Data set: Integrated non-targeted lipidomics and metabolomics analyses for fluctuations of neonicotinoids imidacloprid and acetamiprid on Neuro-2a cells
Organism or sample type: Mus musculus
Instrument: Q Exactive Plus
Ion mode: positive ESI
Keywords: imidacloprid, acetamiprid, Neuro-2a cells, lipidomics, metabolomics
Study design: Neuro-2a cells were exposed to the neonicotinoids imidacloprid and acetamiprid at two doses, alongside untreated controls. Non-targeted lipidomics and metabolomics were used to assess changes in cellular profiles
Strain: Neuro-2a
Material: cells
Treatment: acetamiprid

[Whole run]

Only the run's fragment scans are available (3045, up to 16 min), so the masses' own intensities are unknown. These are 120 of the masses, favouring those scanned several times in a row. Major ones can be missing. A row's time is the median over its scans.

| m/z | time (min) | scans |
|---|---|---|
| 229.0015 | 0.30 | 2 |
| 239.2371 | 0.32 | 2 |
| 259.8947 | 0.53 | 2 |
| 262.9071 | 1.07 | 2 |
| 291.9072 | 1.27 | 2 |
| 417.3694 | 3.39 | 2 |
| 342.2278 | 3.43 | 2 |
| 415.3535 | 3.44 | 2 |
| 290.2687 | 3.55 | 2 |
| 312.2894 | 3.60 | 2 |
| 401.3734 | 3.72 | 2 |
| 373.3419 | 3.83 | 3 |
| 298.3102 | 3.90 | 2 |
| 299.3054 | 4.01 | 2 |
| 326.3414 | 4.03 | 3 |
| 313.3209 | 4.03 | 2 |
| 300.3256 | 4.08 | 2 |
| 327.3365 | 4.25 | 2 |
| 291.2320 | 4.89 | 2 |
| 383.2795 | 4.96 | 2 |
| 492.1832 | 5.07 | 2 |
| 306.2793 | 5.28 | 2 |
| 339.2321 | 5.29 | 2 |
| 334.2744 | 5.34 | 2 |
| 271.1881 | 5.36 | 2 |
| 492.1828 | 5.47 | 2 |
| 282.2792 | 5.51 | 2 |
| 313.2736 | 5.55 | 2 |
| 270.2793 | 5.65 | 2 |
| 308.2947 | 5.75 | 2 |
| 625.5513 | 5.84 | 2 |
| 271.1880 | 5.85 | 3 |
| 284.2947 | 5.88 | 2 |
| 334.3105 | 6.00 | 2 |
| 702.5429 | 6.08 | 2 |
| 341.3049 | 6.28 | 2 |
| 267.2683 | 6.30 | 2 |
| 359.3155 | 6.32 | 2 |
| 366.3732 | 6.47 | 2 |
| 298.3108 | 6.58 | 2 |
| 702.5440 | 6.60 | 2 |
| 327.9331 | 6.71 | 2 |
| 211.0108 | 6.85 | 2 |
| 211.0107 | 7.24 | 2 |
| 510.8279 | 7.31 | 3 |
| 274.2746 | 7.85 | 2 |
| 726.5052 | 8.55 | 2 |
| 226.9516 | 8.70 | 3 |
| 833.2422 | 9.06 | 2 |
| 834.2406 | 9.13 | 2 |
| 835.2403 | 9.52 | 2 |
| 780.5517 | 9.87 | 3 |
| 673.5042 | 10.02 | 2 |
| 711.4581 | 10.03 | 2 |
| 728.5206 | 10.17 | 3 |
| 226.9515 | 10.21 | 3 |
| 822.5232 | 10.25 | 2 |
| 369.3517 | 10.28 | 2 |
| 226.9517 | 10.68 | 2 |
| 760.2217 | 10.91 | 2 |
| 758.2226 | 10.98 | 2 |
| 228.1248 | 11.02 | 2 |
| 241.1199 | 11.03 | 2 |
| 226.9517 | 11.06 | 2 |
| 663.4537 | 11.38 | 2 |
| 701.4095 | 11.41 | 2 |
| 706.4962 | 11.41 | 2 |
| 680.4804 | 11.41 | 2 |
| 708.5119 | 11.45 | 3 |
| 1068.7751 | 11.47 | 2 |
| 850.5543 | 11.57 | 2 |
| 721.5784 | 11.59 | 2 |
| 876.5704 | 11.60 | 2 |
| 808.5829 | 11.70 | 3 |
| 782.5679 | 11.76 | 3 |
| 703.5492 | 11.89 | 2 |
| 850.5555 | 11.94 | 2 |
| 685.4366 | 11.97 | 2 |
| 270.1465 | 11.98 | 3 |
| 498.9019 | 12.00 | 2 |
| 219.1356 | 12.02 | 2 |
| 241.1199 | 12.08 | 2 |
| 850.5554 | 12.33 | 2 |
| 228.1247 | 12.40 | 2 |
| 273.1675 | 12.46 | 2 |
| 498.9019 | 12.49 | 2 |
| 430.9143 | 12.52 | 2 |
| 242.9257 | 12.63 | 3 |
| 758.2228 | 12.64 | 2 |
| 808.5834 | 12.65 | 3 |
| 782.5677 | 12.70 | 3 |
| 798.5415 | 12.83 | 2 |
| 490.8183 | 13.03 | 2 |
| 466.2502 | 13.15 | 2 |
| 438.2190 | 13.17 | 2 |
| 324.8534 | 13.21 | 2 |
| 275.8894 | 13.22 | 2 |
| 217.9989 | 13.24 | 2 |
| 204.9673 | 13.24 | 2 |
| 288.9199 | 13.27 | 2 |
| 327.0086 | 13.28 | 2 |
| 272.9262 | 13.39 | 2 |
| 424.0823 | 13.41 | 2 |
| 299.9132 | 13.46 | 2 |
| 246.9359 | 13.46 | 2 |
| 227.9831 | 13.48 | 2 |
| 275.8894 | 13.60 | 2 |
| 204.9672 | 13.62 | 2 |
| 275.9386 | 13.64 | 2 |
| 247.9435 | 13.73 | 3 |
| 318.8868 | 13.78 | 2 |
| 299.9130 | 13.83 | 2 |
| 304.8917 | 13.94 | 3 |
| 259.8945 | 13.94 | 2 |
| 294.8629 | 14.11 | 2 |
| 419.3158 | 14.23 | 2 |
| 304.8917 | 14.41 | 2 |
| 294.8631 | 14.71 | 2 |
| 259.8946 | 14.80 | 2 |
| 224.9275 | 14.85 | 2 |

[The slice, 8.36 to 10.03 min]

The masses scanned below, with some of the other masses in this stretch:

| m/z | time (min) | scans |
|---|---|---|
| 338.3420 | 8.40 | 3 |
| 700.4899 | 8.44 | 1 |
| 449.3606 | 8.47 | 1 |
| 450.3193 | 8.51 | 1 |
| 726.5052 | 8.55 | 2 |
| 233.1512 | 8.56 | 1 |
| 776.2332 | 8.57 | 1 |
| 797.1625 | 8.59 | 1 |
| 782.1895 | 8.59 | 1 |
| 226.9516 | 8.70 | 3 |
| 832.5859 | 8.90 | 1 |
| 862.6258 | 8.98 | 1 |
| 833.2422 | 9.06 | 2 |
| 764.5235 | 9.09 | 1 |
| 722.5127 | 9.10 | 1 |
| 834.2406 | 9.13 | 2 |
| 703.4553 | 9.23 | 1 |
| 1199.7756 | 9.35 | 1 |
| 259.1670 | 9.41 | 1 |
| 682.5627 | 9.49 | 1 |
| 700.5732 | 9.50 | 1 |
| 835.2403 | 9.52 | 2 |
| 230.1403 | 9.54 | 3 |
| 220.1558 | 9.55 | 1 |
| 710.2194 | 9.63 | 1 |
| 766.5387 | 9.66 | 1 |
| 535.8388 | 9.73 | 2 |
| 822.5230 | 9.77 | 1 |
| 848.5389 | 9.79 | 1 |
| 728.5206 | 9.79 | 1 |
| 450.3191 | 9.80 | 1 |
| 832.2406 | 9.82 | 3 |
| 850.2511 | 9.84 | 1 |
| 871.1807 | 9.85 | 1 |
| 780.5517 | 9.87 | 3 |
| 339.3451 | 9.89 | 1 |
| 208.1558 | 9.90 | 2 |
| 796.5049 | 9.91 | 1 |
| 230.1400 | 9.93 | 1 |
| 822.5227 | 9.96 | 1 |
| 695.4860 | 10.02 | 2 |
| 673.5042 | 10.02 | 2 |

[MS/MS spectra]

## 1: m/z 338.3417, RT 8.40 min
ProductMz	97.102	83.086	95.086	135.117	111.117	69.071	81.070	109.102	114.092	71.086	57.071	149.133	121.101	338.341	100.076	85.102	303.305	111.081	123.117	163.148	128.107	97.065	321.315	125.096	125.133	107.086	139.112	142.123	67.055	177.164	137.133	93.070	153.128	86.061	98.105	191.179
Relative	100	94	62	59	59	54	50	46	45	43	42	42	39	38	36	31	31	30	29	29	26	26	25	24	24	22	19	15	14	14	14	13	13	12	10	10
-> FA 22:1 amide, C22H43NO, [M+H]+ (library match). (fatty acid amide).
Peak assignments:
338.341: C22H44NO+ precursor
321.315: C22H41O+ (loss of NH3)
303.305: C22H39+ (loss of H2O + NH3)
177.164: C13H21+
163.148: C12H19+
153.128: C10H17O+ (loss of C12H27N)
149.133: C11H17+
142.123: C8H16NO+ (loss of C14H28)
139.112: C9H15O+ (loss of C13H29N)
137.133: C10H17+
135.117: C10H15+
128.107: C7H14NO+
125.133: C9H17+
125.096: C8H13O+
123.117: C9H15+
121.101: C9H13+
114.092: C6H12NO+
111.117: C8H15+
111.081: C7H11O+
109.102: C8H13+
107.086: C8H11+
100.076: C5H10NO+
97.102: C7H13+
97.065: C6H9O+
95.086: C7H11+
93.070: C7H9+
86.061: C4H8NO+
85.102: C6H13+
83.086: C6H11+
81.070: C6H9+
71.086: C5H11+
69.071: C5H9+
67.055: C5H7+
57.071: C4H9+

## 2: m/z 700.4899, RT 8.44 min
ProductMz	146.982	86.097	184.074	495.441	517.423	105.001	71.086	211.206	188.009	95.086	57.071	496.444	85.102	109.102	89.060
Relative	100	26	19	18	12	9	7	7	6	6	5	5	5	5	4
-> [M+Na]+ of PC 28:0, C36H72NO8P.
Peak assignments:
517.423: C31H58NaO4+ (loss of C5H14NO4P)
211.206: C14H27O+
188.009: C4H8NNaO4P+
146.982: C2H5NaO4P+
109.102: C8H13+
95.086: C7H11+
86.097: C5H12N+
85.102: C6H13+
71.086: C5H11+
57.071: C4H9+

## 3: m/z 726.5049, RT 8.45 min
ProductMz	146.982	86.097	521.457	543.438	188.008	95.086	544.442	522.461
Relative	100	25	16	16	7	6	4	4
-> [M+Na]+ of PC 30:1, C38H74NO8P.
Peak assignments:
543.438: C33H60NaO4+ (loss of C5H14NO4P)
188.008: C4H8NNaO4P+
146.982: C2H5NaO4P+
95.086: C7H11+
86.097: C5H12N+

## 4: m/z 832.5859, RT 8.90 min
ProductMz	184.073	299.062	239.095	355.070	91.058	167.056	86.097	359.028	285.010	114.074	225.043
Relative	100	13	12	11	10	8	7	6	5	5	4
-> Level 3: PC 40:7 | C48H82NO8P | [M+H]+.
Peak assignments:
239.095: C15H13NO2+•
184.073: C5H15NO4P+
86.097: C5H12N+

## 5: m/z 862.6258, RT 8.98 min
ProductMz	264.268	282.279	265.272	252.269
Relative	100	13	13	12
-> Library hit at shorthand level: Hex2Cer 18:1;O2/16:0 | C46H87NO13 | [M+H]+. (dihexosylceramide).
Peak assignments:
282.279: C18H36NO+
264.268: C18H34N+
252.269: C17H34N+

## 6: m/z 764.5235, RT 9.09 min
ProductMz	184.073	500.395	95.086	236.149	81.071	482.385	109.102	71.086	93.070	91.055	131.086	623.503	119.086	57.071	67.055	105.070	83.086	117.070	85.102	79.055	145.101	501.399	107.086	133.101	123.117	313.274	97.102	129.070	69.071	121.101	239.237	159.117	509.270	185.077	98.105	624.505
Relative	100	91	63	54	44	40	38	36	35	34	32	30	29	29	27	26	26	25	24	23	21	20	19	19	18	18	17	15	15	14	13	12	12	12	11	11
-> Ion formula C43H75NO8P+; adduct and structure open. Likely class: Glycerophospholipids.
Peak assignments:
509.270: C27H42O7P+
482.385: C28H52NO5+
313.274: C19H37O3+
239.237: C16H31O+
236.149: C10H22NO5+
184.073: C5H15NO4P+
159.117: C12H15+
145.101: C11H13+
133.101: C10H13+
131.086: C10H11+
129.070: C10H9+
123.117: C9H15+
121.101: C9H13+
119.086: C9H11+
117.070: C9H9+
109.102: C8H13+
107.086: C8H11+
105.070: C8H9+
97.102: C7H13+
95.086: C7H11+
93.070: C7H9+
91.055: C7H7+
85.102: C6H13+
83.086: C6H11+
81.071: C6H9+
79.055: C6H7+
71.086: C5H11+
69.071: C5H9+
67.055: C5H7+
57.071: C4H9+

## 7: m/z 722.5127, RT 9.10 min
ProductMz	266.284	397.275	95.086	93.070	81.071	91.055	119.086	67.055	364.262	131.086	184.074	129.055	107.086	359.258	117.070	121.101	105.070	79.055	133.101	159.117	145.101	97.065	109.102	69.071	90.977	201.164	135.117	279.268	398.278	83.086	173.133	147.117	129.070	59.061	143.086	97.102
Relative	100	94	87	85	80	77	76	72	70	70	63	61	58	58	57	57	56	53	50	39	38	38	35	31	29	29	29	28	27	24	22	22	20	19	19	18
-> Ion formula C41H73NO7P+; adduct and structure open. Likely class: Glycerophospholipids.
Peak assignments:
397.275: C26H37O3+
364.262: C18H39NO4P+
359.258: C23H35O3+
266.284: C18H36N+
201.164: C15H21+
184.074: C5H15NO4P+
173.133: C13H17+
159.117: C12H15+
147.117: C11H15+
145.101: C11H13+
143.086: C11H11+
135.117: C10H15+
133.101: C10H13+
131.086: C10H11+
129.070: C10H9+
129.055: C6H9O3+
121.101: C9H13+
119.086: C9H11+
117.070: C9H9+
109.102: C8H13+
107.086: C8H11+
105.070: C8H9+
97.102: C7H13+
97.065: C6H9O+
95.086: C7H11+
93.070: C7H9+
91.055: C7H7+
83.086: C6H11+
81.071: C6H9+
79.055: C6H7+
69.071: C5H9+
67.055: C5H7+

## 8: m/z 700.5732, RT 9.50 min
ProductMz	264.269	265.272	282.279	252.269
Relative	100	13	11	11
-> Fragments are those of a hexosylceramide. Mass fits HexCer 18:1;O2/16:0, C40H77NO8, as [M+H]+.
Peak assignments:
282.279: C18H36NO+
264.269: C18H34N+
252.269: C17H34N+

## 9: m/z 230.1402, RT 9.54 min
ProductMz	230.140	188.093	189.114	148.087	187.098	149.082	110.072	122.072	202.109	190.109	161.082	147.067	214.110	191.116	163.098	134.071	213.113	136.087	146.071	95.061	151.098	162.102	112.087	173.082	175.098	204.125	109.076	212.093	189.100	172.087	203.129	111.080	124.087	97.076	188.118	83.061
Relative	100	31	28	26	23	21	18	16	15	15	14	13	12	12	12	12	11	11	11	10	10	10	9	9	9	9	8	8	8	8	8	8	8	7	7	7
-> Best ion formula, uncertain: C12H16N5+.
Peak assignments:
230.140: C12H16N5+ precursor
214.110: C11H12N5+ (loss of CH4)
213.113: C12H13N4+ (loss of NH3)
204.125: C10H14N5+ (loss of C2H2)
203.129: C11H15N4+ (loss of HCN)
202.109: C10H12N5+ (loss of C2H4)
191.116: C9H13N5+•
190.109: C9H12N5+ (loss of C3H4)
189.114: C10H13N4+ (loss of C2H3N)
188.093: C9H10N5+ (loss of C3H6)
187.098: C10H11N4+ (loss of C2H5N)
175.098: C9H11N4+ (loss of C3H5N)
173.082: C9H9N4+ (loss of C3H7N)
172.087: C10H10N3+ (loss of C2H6N2)
163.098: C8H11N4+ (loss of C4H5N)
162.102: C9H12N3+ (loss of C3H4N2)
161.082: C8H9N4+ (loss of C4H7N)
151.098: C7H11N4+ (loss of C5H5N)
149.082: C7H9N4+ (loss of C5H7N)
148.087: C8H10N3+ (loss of C4H6N2)
147.067: C7H7N4+ (loss of C5H9N)
146.071: C8H8N3+ (loss of C4H8N2)
136.087: C7H10N3+ (loss of C5H6N2)
134.071: C7H8N3+ (loss of C5H8N2)
124.087: C6H10N3+ (loss of C6H6N2)
122.072: C6H8N3+ (loss of C6H8N2)
112.087: C5H10N3+ (loss of C7H6N2)
110.072: C5H8N3+ (loss of C7H8N2)
109.076: C6H9N2+ (loss of C6H7N3)
97.076: C5H9N2+ (loss of C7H7N3)
95.061: C5H7N2+ (loss of C7H9N3)
83.061: C4H7N2+ (loss of C8H9N3)

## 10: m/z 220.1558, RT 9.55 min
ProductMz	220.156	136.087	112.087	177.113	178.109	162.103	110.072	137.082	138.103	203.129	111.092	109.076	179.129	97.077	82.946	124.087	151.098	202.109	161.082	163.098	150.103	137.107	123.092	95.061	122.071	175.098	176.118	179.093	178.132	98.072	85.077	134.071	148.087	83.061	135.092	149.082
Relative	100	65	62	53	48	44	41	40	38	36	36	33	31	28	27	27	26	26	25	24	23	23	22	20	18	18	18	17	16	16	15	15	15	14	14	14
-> Best ion formula, uncertain: C11H18N5+.
Peak assignments:
220.156: C11H18N5+ precursor
203.129: C11H15N4+ (loss of NH3)
179.129: C9H15N4+ (loss of C2H3N)
178.109: C8H12N5+ (loss of C3H6)
175.098: C9H11N4+ (loss of C2H7N)
163.098: C8H11N4+ (loss of C3H7N)
162.103: C9H12N3+ (loss of C2H6N2)
161.082: C8H9N4+ (loss of C3H9N)
151.098: C7H11N4+ (loss of C4H7N)
150.103: C8H12N3+ (loss of C3H6N2)
149.082: C7H9N4+ (loss of C4H9N)
148.087: C8H10N3+ (loss of C3H8N2)
138.103: C7H12N3+ (loss of C4H6N2)
137.107: C8H13N2+ (loss of C3H5N3)
137.082: C6H9N4+ (loss of C5H9N)
136.087: C7H10N3+ (loss of C4H8N2)
135.092: C8H11N2+ (loss of C3H7N3)
134.071: C7H8N3+ (loss of C4H10N2)
124.087: C6H10N3+ (loss of C5H8N2)
123.092: C7H11N2+ (loss of C4H7N3)
122.071: C6H8N3+ (loss of C5H10N2)
112.087: C5H10N3+ (loss of C6H8N2)
111.092: C6H11N2+ (loss of C5H7N3)
110.072: C5H8N3+ (loss of C6H10N2)
109.076: C6H9N2+ (loss of C5H9N3)
98.072: C4H8N3+ (loss of C7H10N2)
97.077: C5H9N2+ (loss of C6H9N3)
95.061: C5H7N2+ (loss of C6H11N3)
85.077: C4H9N2+ (loss of C7H9N3)
83.061: C4H7N2+ (loss of C7H11N3)

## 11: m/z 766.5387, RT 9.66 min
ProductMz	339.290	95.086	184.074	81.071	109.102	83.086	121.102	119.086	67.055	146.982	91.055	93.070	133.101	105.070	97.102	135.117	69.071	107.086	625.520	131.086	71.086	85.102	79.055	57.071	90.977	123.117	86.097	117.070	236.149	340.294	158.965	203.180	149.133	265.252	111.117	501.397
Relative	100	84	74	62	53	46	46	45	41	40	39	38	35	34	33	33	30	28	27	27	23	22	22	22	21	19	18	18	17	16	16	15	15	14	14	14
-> Ion formula C43H77NO8P+; adduct and structure open. Likely class: Glycerophospholipids.
Peak assignments:
501.397: C32H53O4+
339.290: C21H39O3+
236.149: C10H22NO5+
203.180: C15H23+
184.074: C5H15NO4P+
149.133: C11H17+
135.117: C10H15+
133.101: C10H13+
131.086: C10H11+
123.117: C9H15+
121.102: C9H13+
119.086: C9H11+
117.070: C9H9+
111.117: C8H15+
109.102: C8H13+
107.086: C8H11+
105.070: C8H9+
97.102: C7H13+
95.086: C7H11+
93.070: C7H9+
91.055: C7H7+
86.097: C5H12N+
85.102: C6H13+
83.086: C6H11+
81.071: C6H9+
79.055: C6H7+
71.086: C5H11+
69.071: C5H9+
67.055: C5H7+
57.071: C4H9+

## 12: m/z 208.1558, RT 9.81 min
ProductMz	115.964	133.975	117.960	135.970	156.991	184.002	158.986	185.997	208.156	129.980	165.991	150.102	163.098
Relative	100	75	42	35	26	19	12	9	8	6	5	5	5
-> Best ion formula, uncertain: C10H18N5+. The call may need more than this one scan. Much of the strong signal is not assigned to this ion.

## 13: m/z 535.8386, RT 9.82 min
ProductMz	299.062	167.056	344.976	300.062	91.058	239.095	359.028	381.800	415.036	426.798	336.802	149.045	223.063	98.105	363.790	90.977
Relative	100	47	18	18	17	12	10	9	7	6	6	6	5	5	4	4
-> Reads as siloxane background ion.

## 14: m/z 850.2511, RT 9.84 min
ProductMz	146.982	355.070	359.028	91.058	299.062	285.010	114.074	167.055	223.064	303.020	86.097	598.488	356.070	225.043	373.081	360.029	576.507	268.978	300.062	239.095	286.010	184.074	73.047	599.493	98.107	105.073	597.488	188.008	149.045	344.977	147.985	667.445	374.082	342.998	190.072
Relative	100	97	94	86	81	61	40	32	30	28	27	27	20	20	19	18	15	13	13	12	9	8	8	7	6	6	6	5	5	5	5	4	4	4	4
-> Reads as siloxane background ion.

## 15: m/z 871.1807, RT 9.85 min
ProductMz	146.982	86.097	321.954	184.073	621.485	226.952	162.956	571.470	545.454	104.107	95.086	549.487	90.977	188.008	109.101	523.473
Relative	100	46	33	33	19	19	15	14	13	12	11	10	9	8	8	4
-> Fragments with one fitting formula: 109.101 C8H13+, 104.107 C5H14NO+, 95.086 C7H11+, 86.097 C5H12N+.

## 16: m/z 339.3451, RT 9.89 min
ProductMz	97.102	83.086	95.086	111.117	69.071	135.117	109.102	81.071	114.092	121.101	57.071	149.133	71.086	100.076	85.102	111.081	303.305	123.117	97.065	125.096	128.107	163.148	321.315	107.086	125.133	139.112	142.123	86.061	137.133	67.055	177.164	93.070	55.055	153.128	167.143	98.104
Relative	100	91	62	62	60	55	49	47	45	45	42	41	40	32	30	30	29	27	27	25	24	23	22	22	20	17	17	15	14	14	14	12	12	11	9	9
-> Likely the lipid FA 22:1 amide (C22H43NO, [M+H]+). What was isolated is the M+1 isotope of that ion.

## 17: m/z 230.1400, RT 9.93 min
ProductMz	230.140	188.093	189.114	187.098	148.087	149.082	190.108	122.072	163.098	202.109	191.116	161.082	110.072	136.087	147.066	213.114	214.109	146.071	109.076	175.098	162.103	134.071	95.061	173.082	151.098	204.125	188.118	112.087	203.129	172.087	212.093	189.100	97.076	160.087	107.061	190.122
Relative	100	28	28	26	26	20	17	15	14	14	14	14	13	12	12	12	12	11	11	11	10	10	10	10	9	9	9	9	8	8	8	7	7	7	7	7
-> Best ion formula, uncertain: C12H16N5+.
Peak assignments:
230.140: C12H16N5+ precursor
214.109: C11H12N5+ (loss of CH4)
213.114: C12H13N4+ (loss of NH3)
204.125: C10H14N5+ (loss of C2H2)
202.109: C10H12N5+ (loss of C2H4)
191.116: C9H13N5+•
190.122: C10H14N4+•
190.108: C9H12N5+ (loss of C3H4)
189.114: C10H13N4+ (loss of C2H3N)
188.093: C9H10N5+ (loss of C3H6)
187.098: C10H11N4+ (loss of C2H5N)
175.098: C9H11N4+ (loss of C3H5N)
173.082: C9H9N4+ (loss of C3H7N)
172.087: C10H10N3+ (loss of C2H6N2)
163.098: C8H11N4+ (loss of C4H5N)
162.103: C9H12N3+ (loss of C3H4N2)
161.082: C8H9N4+ (loss of C4H7N)
160.087: C9H10N3+ (loss of C3H6N2)
151.098: C7H11N4+ (loss of C5H5N)
149.082: C7H9N4+ (loss of C5H7N)
148.087: C8H10N3+ (loss of C4H6N2)
147.066: C7H7N4+ (loss of C5H9N)
146.071: C8H8N3+ (loss of C4H8N2)
136.087: C7H10N3+ (loss of C5H6N2)
134.071: C7H8N3+ (loss of C5H8N2)
122.072: C6H8N3+ (loss of C6H8N2)
112.087: C5H10N3+ (loss of C7H6N2)
110.072: C5H8N3+ (loss of C7H8N2)
109.076: C6H9N2+ (loss of C6H7N3)
107.061: C6H7N2+ (loss of C6H9N3)
97.076: C5H9N2+ (loss of C7H7N3)
95.061: C5H7N2+ (loss of C7H9N3)

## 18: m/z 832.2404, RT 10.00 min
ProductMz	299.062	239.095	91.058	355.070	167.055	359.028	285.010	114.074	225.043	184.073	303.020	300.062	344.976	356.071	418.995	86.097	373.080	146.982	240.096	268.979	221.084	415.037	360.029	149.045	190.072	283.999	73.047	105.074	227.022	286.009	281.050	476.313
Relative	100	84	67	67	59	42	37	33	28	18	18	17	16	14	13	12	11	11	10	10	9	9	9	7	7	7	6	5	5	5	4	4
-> Reads as siloxane background ion.

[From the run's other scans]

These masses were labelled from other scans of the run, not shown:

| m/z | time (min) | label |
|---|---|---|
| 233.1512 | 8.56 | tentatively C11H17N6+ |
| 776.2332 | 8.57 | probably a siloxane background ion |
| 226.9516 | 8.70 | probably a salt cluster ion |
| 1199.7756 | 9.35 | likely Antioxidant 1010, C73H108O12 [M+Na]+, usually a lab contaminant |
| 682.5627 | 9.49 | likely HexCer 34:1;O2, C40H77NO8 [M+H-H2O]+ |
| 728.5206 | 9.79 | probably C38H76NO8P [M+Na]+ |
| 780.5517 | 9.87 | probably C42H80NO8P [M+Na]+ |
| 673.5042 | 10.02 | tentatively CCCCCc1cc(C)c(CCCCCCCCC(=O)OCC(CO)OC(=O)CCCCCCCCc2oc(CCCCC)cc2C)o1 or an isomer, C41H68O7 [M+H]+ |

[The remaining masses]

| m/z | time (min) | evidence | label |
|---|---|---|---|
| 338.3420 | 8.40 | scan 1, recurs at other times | putatively FA 22:1 amide, C22H43NO [M+H]+, usually a lab contaminant (perhaps background, or a peak's tail) |
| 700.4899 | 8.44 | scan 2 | PC 28:0, C36H72NO8P [M+Na]+ |
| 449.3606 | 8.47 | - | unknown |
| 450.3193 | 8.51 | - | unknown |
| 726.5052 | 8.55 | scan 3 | PC 30:1, C38H74NO8P [M+Na]+ |
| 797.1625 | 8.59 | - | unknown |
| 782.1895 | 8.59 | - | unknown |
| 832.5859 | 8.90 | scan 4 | PC 40:7, C48H82NO8P [M+H]+ |
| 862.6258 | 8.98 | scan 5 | putatively Hex2Cer 18:1;O2/16:0, C46H87NO13 [M+H]+ |
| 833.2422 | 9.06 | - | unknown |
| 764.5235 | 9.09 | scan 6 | C43H75NO8P+ |
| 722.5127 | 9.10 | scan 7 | C41H73NO7P+ |
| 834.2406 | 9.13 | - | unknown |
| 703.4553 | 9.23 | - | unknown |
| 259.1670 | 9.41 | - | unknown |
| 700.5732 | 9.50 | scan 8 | HexCer 18:1;O2/16:0, C40H77NO8 [M+H]+ |
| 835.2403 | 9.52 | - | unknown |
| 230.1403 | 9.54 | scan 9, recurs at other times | tentatively C12H16N5+ (perhaps background, or a peak's tail) |
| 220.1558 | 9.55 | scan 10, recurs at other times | tentatively C11H18N5+ (perhaps background, or a peak's tail) |
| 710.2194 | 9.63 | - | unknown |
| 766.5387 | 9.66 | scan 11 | C43H77NO8P+ |
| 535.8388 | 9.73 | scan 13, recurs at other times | probably a siloxane background ion (perhaps background, or a peak's tail) |
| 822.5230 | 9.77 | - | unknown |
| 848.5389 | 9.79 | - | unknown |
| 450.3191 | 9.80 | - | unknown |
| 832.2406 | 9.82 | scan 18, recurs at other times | probably a siloxane background ion (perhaps background, or a peak's tail) |
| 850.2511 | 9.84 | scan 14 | probably a siloxane background ion |
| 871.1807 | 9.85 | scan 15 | unknown |
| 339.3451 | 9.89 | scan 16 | perhaps an isotope peak of C22H44NO+ |
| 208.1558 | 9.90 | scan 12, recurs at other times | tentatively C10H18N5+ (the spectrum may be mixed) (perhaps background, or a peak's tail) |
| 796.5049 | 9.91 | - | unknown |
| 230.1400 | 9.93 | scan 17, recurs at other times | tentatively C12H16N5+ (perhaps background, or a peak's tail) |
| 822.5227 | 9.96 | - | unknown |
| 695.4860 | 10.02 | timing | probably [M+Na]+ of the molecule that gives 673.5042 (C41H68O7) |

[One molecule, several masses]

- At 10.02 min, 2 masses probably come from one molecule, tentatively CCCCCc1cc(C)c(CCCCCCCCC(=O)OCC(CO)OC(=O)CCCCCCCCc2oc(CCCCC)cc2C)o1 or an isomer (C41H68O7): 673.5042 [M+H]+ and 695.4860 [M+Na]+.